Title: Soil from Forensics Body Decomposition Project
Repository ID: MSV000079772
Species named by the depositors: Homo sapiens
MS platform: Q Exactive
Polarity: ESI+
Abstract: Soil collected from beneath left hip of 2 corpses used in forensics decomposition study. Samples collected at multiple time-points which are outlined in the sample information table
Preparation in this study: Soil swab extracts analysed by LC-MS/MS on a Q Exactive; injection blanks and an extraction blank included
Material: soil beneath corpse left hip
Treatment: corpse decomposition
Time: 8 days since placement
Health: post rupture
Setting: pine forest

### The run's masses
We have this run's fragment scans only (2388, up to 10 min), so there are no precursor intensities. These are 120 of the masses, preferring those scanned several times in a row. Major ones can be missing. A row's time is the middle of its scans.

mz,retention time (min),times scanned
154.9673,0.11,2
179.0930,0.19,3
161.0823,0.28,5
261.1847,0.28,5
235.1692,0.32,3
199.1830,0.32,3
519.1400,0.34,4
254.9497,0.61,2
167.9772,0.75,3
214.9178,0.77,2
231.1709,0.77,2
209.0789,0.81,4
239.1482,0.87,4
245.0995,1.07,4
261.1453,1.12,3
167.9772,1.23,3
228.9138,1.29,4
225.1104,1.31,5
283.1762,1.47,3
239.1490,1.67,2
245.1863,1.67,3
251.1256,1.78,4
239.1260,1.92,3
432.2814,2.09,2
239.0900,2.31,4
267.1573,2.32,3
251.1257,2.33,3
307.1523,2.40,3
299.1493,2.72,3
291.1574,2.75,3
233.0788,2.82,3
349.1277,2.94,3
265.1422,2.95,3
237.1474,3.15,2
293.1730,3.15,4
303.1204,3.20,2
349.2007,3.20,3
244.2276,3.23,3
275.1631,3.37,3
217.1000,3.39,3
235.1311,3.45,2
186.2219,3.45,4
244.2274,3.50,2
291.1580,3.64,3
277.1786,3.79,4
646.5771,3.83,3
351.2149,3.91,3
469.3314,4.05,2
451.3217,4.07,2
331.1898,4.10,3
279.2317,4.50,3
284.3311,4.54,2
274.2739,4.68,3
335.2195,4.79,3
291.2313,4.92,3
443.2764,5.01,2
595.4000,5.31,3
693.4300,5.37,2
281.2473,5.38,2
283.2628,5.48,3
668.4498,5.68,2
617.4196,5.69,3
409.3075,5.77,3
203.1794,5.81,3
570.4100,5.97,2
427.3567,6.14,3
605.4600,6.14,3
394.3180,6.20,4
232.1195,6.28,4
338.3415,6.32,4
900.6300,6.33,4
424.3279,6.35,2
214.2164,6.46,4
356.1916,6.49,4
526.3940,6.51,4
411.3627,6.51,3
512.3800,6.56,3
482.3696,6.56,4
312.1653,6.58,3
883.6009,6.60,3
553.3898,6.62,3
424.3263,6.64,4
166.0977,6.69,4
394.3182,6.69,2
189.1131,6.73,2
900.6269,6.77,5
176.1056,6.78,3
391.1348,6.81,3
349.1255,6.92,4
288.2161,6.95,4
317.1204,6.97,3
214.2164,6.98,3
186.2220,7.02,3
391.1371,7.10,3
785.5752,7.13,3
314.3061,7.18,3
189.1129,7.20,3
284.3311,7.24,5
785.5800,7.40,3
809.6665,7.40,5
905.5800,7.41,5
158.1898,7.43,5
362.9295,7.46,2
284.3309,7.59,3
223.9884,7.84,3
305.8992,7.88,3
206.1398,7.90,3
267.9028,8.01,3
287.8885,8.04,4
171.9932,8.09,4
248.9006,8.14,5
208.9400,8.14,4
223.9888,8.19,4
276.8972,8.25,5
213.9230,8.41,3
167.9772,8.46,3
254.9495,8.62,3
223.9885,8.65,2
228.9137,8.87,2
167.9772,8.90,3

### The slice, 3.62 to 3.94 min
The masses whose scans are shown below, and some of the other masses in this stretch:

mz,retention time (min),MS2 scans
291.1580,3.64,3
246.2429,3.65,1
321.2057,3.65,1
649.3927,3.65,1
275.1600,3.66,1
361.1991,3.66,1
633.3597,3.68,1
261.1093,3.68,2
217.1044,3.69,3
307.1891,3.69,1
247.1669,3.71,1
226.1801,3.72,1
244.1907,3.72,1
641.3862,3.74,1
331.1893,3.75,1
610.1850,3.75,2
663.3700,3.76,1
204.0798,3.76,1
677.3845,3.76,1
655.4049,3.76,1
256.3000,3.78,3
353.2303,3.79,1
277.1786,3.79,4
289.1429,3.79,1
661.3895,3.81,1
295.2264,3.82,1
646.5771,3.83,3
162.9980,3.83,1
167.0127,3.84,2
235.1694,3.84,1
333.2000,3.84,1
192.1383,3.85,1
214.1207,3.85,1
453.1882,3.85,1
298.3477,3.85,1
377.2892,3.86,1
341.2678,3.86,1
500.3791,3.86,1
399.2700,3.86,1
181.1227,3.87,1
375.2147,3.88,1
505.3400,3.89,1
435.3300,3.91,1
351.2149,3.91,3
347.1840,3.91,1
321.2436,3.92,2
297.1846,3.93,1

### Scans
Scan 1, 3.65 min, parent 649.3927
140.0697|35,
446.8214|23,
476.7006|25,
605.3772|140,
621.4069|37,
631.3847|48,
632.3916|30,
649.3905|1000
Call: Ion C41H50FN4O2+; neutral C41H49FN4O2, RDBE 19; structure open.
Fragment ions:
605.3772: C40H48FN3O+•
631.3847: C41H48FN4O+
632.3916: C41H49FN4O+•
649.3905: precursor

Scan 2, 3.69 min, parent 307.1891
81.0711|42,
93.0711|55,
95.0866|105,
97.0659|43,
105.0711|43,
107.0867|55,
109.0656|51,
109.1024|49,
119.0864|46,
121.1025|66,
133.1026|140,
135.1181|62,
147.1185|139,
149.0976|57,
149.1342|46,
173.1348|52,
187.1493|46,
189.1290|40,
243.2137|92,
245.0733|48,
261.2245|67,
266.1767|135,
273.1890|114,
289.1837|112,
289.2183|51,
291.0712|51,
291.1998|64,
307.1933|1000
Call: By mass alone: 109.0656 C7H9O+, 95.0866 C7H11+. No confident formula. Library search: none.

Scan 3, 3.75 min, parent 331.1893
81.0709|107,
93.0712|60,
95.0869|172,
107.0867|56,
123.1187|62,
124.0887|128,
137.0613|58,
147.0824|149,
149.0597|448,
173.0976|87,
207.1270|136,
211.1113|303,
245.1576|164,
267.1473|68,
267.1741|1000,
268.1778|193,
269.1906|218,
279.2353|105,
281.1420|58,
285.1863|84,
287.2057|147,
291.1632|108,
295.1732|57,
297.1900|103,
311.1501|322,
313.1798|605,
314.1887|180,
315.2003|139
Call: Composition C20H27O4+; not identified further. This scan alone may not settle the call. (p = 0.97).
Fragment ions:
81.0709: C6H9+
107.0867: C8H11+
149.0597: C9H9O2+
211.1113: C15H15O+
267.1741: C19H23O+
269.1906: C19H25O+
285.1863: C19H25O2+
313.1798: C20H25O3+
314.1887: C20H26O3+•

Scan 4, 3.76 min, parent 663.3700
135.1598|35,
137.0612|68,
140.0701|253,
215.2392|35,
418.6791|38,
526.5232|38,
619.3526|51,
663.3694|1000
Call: Composition C30H52N6NaO9+; not identified further. Another ion of the same compound would help confirm this.

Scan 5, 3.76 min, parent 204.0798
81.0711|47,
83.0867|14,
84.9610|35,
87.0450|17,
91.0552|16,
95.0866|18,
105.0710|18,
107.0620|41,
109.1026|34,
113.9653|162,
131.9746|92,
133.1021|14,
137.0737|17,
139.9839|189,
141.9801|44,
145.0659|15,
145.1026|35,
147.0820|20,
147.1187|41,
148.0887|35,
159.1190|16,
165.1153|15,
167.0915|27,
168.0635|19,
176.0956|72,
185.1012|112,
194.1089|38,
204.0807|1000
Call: By mass alone: 91.0552 C7H7+, 87.0450 C4H7O2+. No confident formula. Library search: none.

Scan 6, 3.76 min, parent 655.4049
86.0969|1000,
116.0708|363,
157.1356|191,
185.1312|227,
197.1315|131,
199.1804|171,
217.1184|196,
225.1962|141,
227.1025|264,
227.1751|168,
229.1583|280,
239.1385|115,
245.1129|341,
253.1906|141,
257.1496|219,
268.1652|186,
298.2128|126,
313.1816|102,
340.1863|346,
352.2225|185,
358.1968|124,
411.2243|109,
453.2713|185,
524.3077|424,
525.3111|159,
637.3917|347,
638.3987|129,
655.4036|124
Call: By mass alone: 116.0708 C5H10NO2+, 86.0969 C5H12N+. No confident formula. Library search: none.

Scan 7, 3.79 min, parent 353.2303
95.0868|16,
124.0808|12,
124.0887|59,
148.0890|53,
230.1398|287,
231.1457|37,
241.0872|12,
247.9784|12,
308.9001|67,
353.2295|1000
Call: Best ion formula, uncertain: C18H34NaO5+. The call may need more than this one scan.

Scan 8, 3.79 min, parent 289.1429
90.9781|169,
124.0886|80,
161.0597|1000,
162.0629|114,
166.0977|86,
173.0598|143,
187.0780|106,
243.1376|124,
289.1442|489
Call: Neutral losses: CH2O2 to 243.1376. Candidate ion formulas, none certain: C17H21O4+, score 0.86. If right, neutral C17H20O4, [M+H]+. Under C17H21O4+: fragments: 243.1376 C16H19O2+, 173.0598 C11H9O2+, 161.0597 C10H9O2+. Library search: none.

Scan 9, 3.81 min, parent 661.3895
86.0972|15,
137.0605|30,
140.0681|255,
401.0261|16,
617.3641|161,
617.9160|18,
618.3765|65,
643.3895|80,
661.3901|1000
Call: By mass alone: 137.0605 C8H9O2+, 86.0972 C5H12N+. No confident formula. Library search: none.

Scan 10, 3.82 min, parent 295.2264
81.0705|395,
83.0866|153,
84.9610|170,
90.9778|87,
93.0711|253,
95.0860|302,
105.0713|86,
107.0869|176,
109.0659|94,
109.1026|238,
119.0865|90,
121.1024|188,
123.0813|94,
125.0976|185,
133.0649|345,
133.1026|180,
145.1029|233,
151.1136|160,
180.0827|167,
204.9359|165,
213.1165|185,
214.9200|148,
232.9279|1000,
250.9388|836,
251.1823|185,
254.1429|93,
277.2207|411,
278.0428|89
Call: Composition C18H31O3+; not identified further. This scan alone may not settle the call. Much of the strong signal is not assigned to this ion.

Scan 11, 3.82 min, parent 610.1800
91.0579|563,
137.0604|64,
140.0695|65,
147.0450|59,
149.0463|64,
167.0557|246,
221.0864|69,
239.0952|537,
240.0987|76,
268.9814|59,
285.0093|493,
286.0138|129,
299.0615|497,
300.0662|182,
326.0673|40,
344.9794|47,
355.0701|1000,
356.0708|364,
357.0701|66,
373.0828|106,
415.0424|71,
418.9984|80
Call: Reads as siloxane background ion. (p = 0.95)

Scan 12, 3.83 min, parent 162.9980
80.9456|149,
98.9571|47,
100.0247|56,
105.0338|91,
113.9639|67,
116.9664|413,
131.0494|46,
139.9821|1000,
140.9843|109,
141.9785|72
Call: Reads as inorganic or metal-containing ion. (p = 0.80)

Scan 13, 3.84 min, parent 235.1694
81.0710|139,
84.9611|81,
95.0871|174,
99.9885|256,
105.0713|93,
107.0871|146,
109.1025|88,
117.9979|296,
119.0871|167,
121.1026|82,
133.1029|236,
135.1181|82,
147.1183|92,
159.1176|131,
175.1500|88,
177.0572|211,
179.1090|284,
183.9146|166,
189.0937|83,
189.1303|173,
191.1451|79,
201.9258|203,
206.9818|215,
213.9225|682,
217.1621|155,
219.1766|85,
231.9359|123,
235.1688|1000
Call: Composition C15H23O2+; not identified further. Much of the strong signal is not assigned to this ion.

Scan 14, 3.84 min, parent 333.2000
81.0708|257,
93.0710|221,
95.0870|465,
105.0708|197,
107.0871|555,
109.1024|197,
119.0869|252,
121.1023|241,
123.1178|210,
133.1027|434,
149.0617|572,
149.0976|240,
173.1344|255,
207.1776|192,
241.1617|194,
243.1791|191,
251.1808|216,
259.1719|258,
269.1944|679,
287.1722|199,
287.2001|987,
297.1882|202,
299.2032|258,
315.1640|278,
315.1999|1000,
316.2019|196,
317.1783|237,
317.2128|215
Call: By mass alone: 123.1178 C9H15+, 105.0708 C8H9+, 81.0708 C6H9+. No confident formula. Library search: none.

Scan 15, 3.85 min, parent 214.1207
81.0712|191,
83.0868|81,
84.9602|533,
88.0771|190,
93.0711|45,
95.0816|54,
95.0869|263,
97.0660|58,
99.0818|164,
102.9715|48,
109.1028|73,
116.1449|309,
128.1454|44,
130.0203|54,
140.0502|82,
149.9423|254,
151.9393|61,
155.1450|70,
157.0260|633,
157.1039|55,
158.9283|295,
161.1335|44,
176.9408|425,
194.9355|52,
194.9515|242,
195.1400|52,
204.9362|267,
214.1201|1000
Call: Composition C12H17NNaO+; not identified further. Another ion of the same compound would help confirm this.

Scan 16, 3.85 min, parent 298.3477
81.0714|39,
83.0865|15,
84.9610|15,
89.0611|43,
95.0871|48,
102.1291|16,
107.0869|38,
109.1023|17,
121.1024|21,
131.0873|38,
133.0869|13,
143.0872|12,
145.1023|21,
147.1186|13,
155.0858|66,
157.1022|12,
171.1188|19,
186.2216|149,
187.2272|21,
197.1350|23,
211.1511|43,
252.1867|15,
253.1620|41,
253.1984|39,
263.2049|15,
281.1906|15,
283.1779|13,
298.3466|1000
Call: Best ion formula, uncertain: C20H44N+.

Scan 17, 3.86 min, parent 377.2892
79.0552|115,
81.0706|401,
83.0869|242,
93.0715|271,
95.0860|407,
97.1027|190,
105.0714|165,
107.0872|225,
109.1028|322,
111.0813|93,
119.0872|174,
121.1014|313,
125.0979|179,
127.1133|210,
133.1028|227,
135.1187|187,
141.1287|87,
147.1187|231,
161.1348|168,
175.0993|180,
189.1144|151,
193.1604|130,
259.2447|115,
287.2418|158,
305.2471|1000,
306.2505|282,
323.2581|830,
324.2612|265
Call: Neutral losses: 3 H2O to 323.2581. By mass alone: 111.0813 C7H11O+, 95.0860 C7H11+, 81.0706 C6H9+, 79.0552 C6H7+. Candidate ion formulas, none certain: C20H41O6+, score 0.22. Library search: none.

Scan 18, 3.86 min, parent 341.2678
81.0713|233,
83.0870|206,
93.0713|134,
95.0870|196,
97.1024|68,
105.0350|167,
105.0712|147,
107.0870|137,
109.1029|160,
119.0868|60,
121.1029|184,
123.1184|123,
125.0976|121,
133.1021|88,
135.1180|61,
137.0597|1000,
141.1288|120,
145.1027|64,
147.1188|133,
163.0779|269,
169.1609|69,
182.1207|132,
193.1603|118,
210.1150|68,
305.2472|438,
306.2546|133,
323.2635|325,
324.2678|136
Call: Composition C20H37O4+; not identified further.

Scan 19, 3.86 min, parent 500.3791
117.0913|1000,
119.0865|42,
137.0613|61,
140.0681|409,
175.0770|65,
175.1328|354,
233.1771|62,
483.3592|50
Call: Tentatively PPG (8), CC(O)COC(C)COC(C)COC(C)COC(C)COC(C)COC(C)COC(C)CO (C24H50O9, [M+NH4]+). (p = 0.63).
Structure candidates for C24H50O9 [M+NH4]+, most likely first:
PPG (8), CC(O)COC(C)COC(C)COC(C)COC(C)COC(C)COC(C)COC(C)CO: 0.63
something else: 0.37
Fragment ions:
117.0913: C6H13O2+
119.0865: C9H11+
175.1328: C9H19O3+

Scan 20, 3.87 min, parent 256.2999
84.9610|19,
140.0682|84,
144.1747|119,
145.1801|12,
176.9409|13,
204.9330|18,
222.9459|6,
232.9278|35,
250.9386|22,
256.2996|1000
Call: Composition C17H38N+; not identified further. This scan alone may not settle the call.

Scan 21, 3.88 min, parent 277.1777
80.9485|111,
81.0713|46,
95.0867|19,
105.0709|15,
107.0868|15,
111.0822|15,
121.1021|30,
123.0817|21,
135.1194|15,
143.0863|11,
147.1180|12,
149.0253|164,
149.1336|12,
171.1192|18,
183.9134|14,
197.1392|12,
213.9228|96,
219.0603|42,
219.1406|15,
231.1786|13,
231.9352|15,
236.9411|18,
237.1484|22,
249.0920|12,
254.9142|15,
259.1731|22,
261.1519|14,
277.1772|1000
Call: By mass alone: 149.1336 C11H17+. No confident formula. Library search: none.

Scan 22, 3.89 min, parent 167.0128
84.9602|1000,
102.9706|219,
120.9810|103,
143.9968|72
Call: Reads as inorganic or metal-containing ion. (p = 0.80)

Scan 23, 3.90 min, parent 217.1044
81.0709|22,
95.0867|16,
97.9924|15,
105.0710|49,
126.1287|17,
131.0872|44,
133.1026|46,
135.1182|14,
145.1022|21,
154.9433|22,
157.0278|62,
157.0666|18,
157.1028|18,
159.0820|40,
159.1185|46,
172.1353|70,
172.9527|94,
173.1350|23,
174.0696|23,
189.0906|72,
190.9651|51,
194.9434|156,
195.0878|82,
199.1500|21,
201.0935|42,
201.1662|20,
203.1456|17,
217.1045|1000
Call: By mass alone: 145.1022 C11H13+. No confident formula. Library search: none.

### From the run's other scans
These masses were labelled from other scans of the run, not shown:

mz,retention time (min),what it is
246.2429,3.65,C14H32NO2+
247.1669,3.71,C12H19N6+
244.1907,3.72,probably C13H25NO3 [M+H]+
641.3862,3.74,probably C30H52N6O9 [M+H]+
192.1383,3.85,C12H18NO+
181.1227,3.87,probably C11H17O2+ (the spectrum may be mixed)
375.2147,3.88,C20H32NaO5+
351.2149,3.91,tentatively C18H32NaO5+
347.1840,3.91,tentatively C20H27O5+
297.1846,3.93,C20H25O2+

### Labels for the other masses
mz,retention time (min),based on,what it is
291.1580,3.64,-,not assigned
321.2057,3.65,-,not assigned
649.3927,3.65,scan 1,C41H50FN4O2+
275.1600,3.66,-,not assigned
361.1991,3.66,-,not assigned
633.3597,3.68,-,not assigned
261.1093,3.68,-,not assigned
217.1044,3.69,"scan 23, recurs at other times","not assigned (perhaps background, or a peak's tail)"
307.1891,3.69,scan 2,not assigned
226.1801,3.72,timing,probably [M+H-H2O]+ of the molecule that gives 244.1907 (C13H25NO3)
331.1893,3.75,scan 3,probably C20H27O4+
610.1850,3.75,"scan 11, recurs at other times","probably a siloxane background ion (perhaps background, or a peak's tail)"
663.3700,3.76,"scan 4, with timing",probably [M+Na]+ of the molecule that gives 641.3862 (C30H52N6O9)
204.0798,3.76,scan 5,not assigned
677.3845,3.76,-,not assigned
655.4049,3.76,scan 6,not assigned
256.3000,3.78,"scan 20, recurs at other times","probably C17H38N+ (perhaps background, or a peak's tail)"
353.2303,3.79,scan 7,tentatively C18H34NaO5+
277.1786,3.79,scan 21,not assigned
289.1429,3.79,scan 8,not assigned
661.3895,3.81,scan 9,not assigned
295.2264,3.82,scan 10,probably C18H31O3+ (the spectrum may be mixed)
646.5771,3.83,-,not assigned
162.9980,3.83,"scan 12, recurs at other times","probably an inorganic or metal-containing ion (perhaps background, or a peak's tail)"
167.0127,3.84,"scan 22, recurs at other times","probably an inorganic or metal-containing ion (perhaps background, or a peak's tail)"
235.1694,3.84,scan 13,probably C15H23O2+ (the spectrum may be mixed)
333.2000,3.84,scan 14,not assigned
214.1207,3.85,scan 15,probably C12H17NNaO+
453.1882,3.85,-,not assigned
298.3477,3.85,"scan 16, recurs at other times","tentatively C20H44N+ (perhaps background, or a peak's tail)"
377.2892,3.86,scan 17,not assigned
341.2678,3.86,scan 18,probably C20H37O4+
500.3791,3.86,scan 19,"tentatively PPG (8), C24H50O9 [M+NH4]+, usually a lab contaminant"
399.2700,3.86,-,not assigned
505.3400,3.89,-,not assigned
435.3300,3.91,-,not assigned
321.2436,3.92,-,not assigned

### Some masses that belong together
- At 3.72 min, 2 masses probably come from one molecule, C13H25NO3: 244.1907 [M+H]+ and 226.1801 [M+H-H2O]+.
- At 3.74 min, 2 masses probably come from one molecule, C30H52N6O9: 641.3862 [M+H]+ and 663.3700 [M+Na]+.